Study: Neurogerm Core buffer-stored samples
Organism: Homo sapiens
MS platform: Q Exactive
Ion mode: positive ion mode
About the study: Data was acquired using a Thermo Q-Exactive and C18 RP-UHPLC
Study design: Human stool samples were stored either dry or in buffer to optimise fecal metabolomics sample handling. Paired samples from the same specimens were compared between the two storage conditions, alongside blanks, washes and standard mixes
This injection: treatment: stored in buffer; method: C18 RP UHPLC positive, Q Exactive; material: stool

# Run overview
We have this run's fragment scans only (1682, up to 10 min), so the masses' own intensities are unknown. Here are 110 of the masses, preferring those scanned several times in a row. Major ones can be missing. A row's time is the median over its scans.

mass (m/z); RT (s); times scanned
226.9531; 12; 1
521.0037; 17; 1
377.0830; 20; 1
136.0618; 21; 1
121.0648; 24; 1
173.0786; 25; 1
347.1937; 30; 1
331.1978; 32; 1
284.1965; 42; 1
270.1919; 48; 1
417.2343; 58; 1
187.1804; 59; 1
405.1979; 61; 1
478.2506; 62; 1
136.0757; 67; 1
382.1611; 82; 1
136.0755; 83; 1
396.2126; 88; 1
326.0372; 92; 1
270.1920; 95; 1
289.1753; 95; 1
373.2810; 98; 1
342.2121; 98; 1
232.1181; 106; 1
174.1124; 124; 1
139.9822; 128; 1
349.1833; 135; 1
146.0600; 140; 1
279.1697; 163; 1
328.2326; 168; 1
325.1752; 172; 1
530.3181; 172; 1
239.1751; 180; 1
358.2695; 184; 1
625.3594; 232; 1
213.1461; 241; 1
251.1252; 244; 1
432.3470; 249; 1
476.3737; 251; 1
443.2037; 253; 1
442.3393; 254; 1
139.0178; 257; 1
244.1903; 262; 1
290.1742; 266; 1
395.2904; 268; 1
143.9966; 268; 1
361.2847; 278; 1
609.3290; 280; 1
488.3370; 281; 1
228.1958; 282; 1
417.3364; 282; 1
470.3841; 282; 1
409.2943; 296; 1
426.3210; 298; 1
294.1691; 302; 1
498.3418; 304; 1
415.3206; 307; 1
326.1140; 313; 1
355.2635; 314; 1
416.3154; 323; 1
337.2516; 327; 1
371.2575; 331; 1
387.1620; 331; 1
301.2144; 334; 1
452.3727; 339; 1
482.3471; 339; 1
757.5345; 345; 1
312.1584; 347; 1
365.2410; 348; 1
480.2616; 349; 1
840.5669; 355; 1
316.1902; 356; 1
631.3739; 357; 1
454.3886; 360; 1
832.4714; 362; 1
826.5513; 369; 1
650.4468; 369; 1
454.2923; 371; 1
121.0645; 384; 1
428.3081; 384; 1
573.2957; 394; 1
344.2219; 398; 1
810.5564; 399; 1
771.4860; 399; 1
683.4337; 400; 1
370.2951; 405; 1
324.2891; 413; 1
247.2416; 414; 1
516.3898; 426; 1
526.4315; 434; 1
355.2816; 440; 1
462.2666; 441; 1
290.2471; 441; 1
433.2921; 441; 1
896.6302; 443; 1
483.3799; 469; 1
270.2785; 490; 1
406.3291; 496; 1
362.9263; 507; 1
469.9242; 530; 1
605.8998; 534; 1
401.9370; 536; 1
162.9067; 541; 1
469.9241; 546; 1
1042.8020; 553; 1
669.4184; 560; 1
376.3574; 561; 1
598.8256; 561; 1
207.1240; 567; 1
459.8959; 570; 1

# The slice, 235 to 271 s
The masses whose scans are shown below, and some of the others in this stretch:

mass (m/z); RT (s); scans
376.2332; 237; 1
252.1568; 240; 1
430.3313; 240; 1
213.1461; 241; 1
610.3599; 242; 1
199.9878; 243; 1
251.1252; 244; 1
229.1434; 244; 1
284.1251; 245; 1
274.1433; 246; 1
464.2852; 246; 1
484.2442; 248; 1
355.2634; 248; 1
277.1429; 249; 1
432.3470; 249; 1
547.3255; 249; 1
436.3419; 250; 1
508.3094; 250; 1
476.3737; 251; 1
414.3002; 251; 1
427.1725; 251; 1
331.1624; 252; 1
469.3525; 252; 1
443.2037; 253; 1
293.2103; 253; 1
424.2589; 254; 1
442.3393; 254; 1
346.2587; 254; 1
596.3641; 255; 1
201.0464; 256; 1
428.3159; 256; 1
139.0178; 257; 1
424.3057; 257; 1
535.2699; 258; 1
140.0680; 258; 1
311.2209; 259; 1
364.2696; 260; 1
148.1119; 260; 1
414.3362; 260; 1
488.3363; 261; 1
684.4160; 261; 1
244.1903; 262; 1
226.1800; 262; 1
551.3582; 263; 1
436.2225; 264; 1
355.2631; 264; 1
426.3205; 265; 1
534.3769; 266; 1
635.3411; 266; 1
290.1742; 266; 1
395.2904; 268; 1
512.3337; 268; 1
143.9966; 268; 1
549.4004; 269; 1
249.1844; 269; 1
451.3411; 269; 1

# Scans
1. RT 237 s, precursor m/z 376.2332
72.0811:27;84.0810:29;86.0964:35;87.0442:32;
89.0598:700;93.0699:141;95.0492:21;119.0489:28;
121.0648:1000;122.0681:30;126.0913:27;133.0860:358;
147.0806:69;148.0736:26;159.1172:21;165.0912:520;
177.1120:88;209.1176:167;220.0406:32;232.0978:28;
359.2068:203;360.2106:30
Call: Likely OCCOCCOCCOCCOCCOCCOc1ccccc1 (C18H30O7, [M+NH4]+). Likely class: Phenol ethers.
Assigned peaks: 89.0598 C4H9O2+ from *CCOCCO; 93.0699 C7H9+; 121.0648 C8H9O+ from *CCOc1ccccc1; 133.0860 C6H13O3+ from *CCOCCOCCO; 147.0806 C10H11O+; 165.0912 C10H13O2+ from *CCOCCOc1ccccc1; 177.1120 C8H17O4+ from *CCOCCOCCOCCO; 359.2068 C18H31O7+
Ranked candidates for C18H30O7 [M+NH4]+: 0.77 OCCOCCOCCOCCOCCOCCOc1ccccc1; 0.23 not listed

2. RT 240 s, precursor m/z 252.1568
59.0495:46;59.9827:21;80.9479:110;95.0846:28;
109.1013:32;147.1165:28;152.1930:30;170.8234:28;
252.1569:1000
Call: Composition C12H23NNaO3+; not identified further. This ion alone may not settle the call.

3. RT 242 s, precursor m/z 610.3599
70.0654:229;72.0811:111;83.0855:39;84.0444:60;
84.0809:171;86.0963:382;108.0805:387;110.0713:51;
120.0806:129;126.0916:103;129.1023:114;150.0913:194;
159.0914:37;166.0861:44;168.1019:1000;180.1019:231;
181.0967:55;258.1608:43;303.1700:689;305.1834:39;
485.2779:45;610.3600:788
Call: Tentative composition C33H48N5O6+.
Assigned peaks: 70.0654 C4H8N+; 72.0811 C4H10N+; 84.0444 C4H6NO+; 84.0809 C5H10N+; 86.0963 C5H12N+; 108.0805 C7H10N+; 110.0713 C5H8N3+; 120.0806 C8H10N+; 126.0916 C7H12NO+; 129.1023 C6H13N2O+; 150.0913 C9H12NO+; 166.0861 C9H12NO2+; 168.1019 C9H14NO2+; 180.1019 C10H14NO2+; 181.0967 C9H13N2O2+; 258.1608 C15H20N3O+; 303.1700 C17H23N2O3+; 610.3600 C33H48N5O6+ precursor

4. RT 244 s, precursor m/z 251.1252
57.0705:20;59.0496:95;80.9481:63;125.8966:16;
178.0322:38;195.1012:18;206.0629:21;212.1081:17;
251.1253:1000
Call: Composition C12H20NaO4+; not identified further. This ion alone may not settle the call.

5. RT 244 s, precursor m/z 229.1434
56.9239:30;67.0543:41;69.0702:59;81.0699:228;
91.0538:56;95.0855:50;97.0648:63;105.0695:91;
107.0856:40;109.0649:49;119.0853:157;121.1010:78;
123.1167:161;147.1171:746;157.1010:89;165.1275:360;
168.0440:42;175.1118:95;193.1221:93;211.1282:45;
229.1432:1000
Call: C12H20O4, [M+H]+: FA 12:2;O2 or an isomer (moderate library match).
Assigned peaks: 67.0543 C5H7+; 69.0702 C5H9+; 81.0699 C6H9+; 91.0538 C7H7+; 95.0855 C7H11+; 97.0648 C6H9O+; 105.0695 C8H9+; 107.0856 C8H11+; 109.0649 C7H9O+; 119.0853 C9H11+; 121.1010 C9H13+; 123.1167 C9H15+; 147.1171 C11H15+; 157.1010 C12H13+; 165.1275 C11H17O+; 175.1118 C12H15O+; 193.1221 C12H17O2+; 229.1432 C12H21O4+ precursor

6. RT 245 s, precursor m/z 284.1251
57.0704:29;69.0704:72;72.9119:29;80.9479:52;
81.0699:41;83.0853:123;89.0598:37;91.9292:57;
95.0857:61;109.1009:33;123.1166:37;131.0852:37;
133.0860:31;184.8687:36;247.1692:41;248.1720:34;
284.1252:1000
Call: [M+Na]+ of C15H19NO3; best candidate, uncertain: COc1cc(C=CC(=O)N2CCCCC2)ccc1O. This ion alone may not settle the call.
Assigned peaks: 57.0704 C4H9+; 69.0704 C5H9+; 81.0699 C6H9+; 83.0853 C6H11+; 95.0857 C7H11+; 109.1009 C8H13+; 123.1166 C9H15+; 131.0852 C10H11+; 284.1252 C15H19NNaO3+ precursor

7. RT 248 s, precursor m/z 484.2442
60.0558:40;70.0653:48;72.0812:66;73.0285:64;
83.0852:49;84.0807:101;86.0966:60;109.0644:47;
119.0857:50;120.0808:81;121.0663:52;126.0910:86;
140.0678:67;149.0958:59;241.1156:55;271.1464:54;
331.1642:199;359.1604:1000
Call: Composition C26H34N3O6+; not identified further. A better scan would help confirm this.
Assigned peaks: 70.0653 C4H8N+; 72.0812 C4H10N+; 73.0285 C3H5O2+; 83.0852 C6H11+; 84.0807 C5H10N+; 86.0966 C5H12N+; 109.0644 C7H9O+; 119.0857 C9H11+; 120.0808 C8H10N+; 126.0910 C7H12NO+; 149.0958 C10H13O+; 331.1642 C18H23N2O4+; 359.1604 C19H23N2O5+

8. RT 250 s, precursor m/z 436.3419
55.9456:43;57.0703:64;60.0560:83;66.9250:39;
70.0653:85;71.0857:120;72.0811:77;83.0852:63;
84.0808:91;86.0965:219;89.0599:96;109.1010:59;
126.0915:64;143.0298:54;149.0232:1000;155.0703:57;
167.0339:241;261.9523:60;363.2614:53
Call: Composition C26H46NO4+; not identified further. Likely class: Benzene and substituted derivatives.
Assigned peaks: 57.0703 C4H9+; 71.0857 C5H11+; 83.0852 C6H11+; 109.1010 C8H13+; 149.0232 C8H5O3+; 155.0703 C8H11O3+; 167.0339 C8H7O4+

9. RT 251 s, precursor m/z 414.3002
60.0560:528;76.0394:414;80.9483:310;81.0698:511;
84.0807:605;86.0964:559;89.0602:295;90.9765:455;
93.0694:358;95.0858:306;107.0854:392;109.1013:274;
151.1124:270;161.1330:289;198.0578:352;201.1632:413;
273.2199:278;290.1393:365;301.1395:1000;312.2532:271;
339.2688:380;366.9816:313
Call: Tentative composition C26H40NO3+.
Assigned peaks: 76.0394 C2H6NO2+; 81.0698 C6H9+; 84.0807 C5H10N+; 86.0964 C5H12N+; 93.0694 C7H9+; 95.0858 C7H11+; 107.0854 C8H11+; 109.1013 C8H13+; 151.1124 C10H15O+; 161.1330 C12H17+; 201.1632 C15H21+; 312.2532 C18H34NO3+; 339.2688 C24H35O+

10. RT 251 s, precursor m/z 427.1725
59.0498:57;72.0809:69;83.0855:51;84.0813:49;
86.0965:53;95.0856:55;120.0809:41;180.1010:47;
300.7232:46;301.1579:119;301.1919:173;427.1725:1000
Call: By mass alone: 120.0809 C8H10N+, 95.0856 C7H11+, 86.0965 C5H12N+, 84.0813 C5H10N+, 83.0855 C6H11+, 72.0809 C4H10N+, 59.0498 C3H7O+. Commonly read as 120.0809 (phenylalanine immonium), 86.0965 (leucine or isoleucine immonium), 84.0813 (lysine or pipecolate immonium), though other structures fit.

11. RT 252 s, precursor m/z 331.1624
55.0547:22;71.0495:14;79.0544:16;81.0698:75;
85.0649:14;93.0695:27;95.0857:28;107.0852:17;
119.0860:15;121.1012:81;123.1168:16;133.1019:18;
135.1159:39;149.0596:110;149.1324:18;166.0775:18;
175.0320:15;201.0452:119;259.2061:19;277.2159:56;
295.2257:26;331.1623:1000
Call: By mass alone: 149.1324 C11H17+, 133.1019 C10H13+, 123.1168 C9H15+, 121.1012 C9H13+, 119.0860 C9H11+, 107.0852 C8H11+, 95.0857 C7H11+, 93.0695 C7H9+, 85.0649 C5H9O+, 81.0698 C6H9+, 79.0544 C6H7+, 71.0495 C4H7O+, 55.0547 C4H7+.

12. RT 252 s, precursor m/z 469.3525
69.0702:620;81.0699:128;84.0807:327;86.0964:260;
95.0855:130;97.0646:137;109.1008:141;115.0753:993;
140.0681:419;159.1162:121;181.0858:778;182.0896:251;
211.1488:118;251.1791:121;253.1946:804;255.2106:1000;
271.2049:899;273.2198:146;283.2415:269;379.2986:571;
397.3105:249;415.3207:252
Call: Losses from the precursor: 3 H2O to 415.3207. By mass alone: 159.1162 C12H15+, 115.0753 C6H11O2+, 109.1008 C8H13+, 95.0855 C7H11+, 86.0964 C5H12N+, 84.0807 C5H10N+, 81.0699 C6H9+, 69.0702 C5H9+. Commonly read as 86.0964 (leucine or isoleucine immonium), 84.0807 (lysine or pipecolate immonium), though other structures fit.

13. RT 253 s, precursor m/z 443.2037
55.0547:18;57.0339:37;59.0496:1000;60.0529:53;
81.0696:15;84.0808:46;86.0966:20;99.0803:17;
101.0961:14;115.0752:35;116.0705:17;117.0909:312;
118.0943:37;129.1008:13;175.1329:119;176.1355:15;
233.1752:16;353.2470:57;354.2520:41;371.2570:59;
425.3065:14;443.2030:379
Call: By mass alone: 117.0909 C6H13O2+, 59.0496 C3H7O+.

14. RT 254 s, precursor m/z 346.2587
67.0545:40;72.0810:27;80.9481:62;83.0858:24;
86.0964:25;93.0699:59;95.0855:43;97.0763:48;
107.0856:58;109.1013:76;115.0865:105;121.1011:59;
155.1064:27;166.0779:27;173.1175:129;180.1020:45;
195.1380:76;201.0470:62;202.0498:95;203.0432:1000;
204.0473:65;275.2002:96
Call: Composition C18H36NO5+; not identified further. A better scan would help confirm this. Much of the strong signal is not assigned to this ion.

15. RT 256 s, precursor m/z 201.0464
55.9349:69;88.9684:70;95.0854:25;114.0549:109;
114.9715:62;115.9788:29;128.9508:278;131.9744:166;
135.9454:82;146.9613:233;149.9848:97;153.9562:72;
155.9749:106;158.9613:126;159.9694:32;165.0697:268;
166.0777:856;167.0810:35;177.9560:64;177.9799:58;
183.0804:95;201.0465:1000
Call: Tentative composition C13H10Cl+.

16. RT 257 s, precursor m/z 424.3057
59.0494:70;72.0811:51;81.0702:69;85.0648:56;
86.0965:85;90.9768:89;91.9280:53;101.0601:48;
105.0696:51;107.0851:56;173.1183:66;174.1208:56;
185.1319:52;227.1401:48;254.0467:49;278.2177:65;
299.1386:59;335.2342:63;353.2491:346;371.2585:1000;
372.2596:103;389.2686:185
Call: Ion C24H42NO5+, likely [M+NH4]+ of C24H38O5; structure open. Likely class: Steroids and steroid derivatives.
Assigned peaks: 59.0494 C3H7O+; 81.0702 C6H9+; 85.0648 C5H9O+; 101.0601 C5H9O2+; 105.0696 C8H9+; 107.0851 C8H11+; 185.1319 C14H17+; 353.2491 C24H33O2+; 371.2585 C24H35O3+; 389.2686 C24H37O4+
Ranked candidates for C24H38O5 [M+NH4]+: 0.26 3-alpha-7-beta-12-keto, CC(CCC(=O)O)C1CCC2C3C(O)CC4CC(O)CCC4(C)C3CC(=O)C12C; 0.17 7-Ketodeoxycholic acid, CC(CCC(=O)O)C1CCC2C3C(=O)CC4CC(O)CCC4(C)C3CC(O)C12C; 0.09 3beta,7alpha,12alpha-Trihydroxychol-5-en-24-oic Acid, CC(CCC(=O)O)C1CCC2C3C(O)C=C4CC(O)CCC4(C)C3CC(O)C12C; 0.04 CC(CCC(=O)O)C1CCC2C3C(O)CC4CC(O)CCC4(C)C3C(=O)CC12C; 0.04 3-Dehydrocholic acid, CC(CCC(=O)O)C1CCC2C3C(O)CC4CC(=O)CCC4(C)C3CC(O)C12C; 0.40 not listed

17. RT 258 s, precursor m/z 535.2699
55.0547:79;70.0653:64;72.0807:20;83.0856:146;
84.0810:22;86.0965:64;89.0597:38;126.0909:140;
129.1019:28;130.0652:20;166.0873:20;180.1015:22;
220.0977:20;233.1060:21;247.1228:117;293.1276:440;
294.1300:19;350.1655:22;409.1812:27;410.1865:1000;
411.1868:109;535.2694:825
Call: Tentative composition C33H35N4O3+.
Assigned peaks: 55.0547 C4H7+; 70.0653 C4H8N+; 83.0856 C6H11+; 86.0965 C5H12N+; 126.0909 C7H12NO+; 247.1228 C17H15N2+; 293.1276 C18H17N2O2+; 410.1865 C26H24N3O2+; 411.1868 C30H23N2+; 535.2694 C33H35N4O3+ precursor

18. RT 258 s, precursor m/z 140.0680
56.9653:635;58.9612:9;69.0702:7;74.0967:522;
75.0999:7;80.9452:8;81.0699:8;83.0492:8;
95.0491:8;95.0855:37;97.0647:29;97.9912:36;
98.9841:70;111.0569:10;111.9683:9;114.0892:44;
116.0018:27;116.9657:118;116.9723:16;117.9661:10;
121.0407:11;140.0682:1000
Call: Tentative composition C5H11NNaO2+. This spectrum alone may not be enough to confirm it. Much of the strong signal is not assigned to this ion.

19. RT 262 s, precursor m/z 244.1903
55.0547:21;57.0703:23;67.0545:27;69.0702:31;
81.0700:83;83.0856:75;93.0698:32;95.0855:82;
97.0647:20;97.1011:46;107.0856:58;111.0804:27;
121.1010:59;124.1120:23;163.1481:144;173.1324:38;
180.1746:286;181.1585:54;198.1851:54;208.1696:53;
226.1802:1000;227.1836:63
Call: Ion C13H26NO3+, likely [M+H]+ of C13H25NO3; structure open.
Assigned peaks: 81.0700 C6H9+; 83.0856 C6H11+; 95.0855 C7H11+; 97.1011 C7H13+; 107.0856 C8H11+; 121.1010 C9H13+; 163.1481 C12H19+; 180.1746 C12H22N+; 181.1585 C12H21O+; 198.1851 C12H24NO+; 208.1696 C13H22NO+; 226.1802 C13H24NO2+
Ranked candidates for C13H25NO3 [M+H]+: 0.21 13-amino-13-oxotridecanoic acid, NC(=O)CCCCCCCCCCCC(=O)O (in silico); 0.79 not listed

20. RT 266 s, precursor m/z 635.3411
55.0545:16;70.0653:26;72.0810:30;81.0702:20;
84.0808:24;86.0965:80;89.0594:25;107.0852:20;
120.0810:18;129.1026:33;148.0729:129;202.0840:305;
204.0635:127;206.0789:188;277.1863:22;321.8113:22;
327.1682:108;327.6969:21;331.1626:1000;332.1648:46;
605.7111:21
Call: Tentative composition C33H48N4NaO7+. This ion alone may not settle the call.
Assigned peaks: 86.0965 C5H12N+; 148.0729 C7H11NNaO+; 202.0840 C10H13NNaO2+; 204.0635 C9H11NNaO3+; 206.0789 C9H13NNaO3+; 327.1682 C17H24N2NaO3+

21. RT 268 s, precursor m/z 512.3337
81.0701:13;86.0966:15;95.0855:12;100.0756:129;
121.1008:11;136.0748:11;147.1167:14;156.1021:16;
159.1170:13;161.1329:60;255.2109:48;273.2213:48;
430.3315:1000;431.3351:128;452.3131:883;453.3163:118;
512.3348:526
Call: Ion C29H47NNaO5+, likely [M+Na]+ of C29H47NO5; structure open.
Assigned peaks: 100.0756 C5H10NO+; 161.1329 C12H17+; 255.2109 C19H27+; 273.2213 C19H29O+; 430.3315 C27H44NO3+; 452.3131 C27H43NNaO3+; 512.3348 C29H47NNaO5+ precursor
Ranked candidates for C29H47NO5 [M+Na]+: 0.09 CC(=O)OC1CC(CO)CNC12OC1CC3C4CCC5CC(O)CCC5(C)C4CCC3(C)C1C2C (in silico); 0.06 CC(=O)OC1CCC2(C)C(CCC3C2CCC2(C)C3CC3OC4(NCC(CO)CC4O)C(C)C32)C1 (in silico); 0.85 not listed

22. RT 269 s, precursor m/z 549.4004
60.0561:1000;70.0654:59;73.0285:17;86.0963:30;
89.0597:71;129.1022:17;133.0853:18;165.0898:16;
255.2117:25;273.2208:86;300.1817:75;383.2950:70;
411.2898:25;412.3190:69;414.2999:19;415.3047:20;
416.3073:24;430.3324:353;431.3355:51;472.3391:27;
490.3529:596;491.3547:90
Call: By mass alone: 89.0597 C4H9O2+, 70.0654 C4H8N+.

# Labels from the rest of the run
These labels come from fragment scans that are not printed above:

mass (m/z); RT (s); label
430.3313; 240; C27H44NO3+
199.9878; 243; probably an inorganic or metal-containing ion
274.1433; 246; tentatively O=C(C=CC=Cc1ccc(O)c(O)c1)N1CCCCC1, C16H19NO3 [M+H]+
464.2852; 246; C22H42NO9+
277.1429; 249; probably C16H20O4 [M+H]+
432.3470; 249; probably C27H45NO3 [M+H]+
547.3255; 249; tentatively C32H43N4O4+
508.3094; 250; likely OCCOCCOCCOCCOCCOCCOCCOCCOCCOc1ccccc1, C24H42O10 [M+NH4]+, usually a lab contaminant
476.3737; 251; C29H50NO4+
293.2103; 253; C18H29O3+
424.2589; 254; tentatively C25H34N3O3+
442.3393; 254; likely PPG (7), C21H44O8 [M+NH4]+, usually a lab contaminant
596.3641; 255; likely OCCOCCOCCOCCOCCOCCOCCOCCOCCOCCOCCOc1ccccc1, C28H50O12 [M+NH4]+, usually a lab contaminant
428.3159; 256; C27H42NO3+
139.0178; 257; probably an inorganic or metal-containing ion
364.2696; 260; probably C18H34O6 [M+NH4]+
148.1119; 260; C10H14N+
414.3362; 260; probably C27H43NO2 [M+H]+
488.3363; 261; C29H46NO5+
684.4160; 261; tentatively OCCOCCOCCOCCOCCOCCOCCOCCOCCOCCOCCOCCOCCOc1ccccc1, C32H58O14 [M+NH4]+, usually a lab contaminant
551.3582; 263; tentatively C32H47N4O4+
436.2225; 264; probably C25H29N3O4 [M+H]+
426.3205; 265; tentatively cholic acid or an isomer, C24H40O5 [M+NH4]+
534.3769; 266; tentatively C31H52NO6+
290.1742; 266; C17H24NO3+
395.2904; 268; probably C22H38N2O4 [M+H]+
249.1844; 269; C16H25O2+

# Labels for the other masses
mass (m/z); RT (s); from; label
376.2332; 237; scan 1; likely OCCOCCOCCOCCOCCOCCOc1ccccc1, C18H30O7 [M+NH4]+, usually a lab contaminant
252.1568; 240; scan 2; probably C12H23NNaO3+
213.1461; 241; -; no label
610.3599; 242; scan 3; tentatively C33H48N5O6+
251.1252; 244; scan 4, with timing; probably [M+Na]+ of the molecule that gives 229.1434 (tentatively FA 12:2;O2 or an isomer)
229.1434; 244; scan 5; tentatively FA 12:2;O2 or an isomer, C12H20O4 [M+H]+
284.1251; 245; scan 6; tentatively COc1cc(C=CC(=O)N2CCCCC2)ccc1O, C15H19NO3 [M+Na]+
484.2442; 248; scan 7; probably C26H34N3O6+
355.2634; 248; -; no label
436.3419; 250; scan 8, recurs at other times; C26H46NO4+ (perhaps background, or a peak's tail)
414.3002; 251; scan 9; tentatively C26H40NO3+
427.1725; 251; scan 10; no label
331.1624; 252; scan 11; no label
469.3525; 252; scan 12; no label
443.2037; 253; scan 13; no label
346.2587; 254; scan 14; probably C18H36NO5+ (the spectrum may be mixed)
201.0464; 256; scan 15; tentatively C13H10Cl+
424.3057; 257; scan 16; probably C24H38O5 [M+NH4]+
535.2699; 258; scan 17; tentatively C33H35N4O3+
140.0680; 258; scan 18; tentatively C5H11NNaO2+ (the spectrum may be mixed)
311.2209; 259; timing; probably [M+H-2H2O]+ of the molecule that gives 364.2696 (C18H34O6)
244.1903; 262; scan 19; probably C13H25NO3 [M+H]+
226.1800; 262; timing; probably [M+H-H2O]+ of the molecule that gives 244.1903 (C13H25NO3)
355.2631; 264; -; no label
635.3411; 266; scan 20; tentatively C33H48N4NaO7+
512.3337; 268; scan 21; probably C29H47NO5 [M+Na]+
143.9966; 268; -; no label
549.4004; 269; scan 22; no label
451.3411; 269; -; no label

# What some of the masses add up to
- At 244 s, 2 masses probably come from one molecule, tentatively FA 12:2;O2 or an isomer (C12H20O4): 229.1434 [M+H]+ and 251.1252 [M+Na]+.
- At 260 s, 2 masses probably come from one molecule, C18H34O6: 364.2696 [M+NH4]+ and 311.2209 [M+H-2H2O]+.
- At 262 s, 2 masses probably come from one molecule, C13H25NO3: 244.1903 [M+H]+ and 226.1800 [M+H-H2O]+.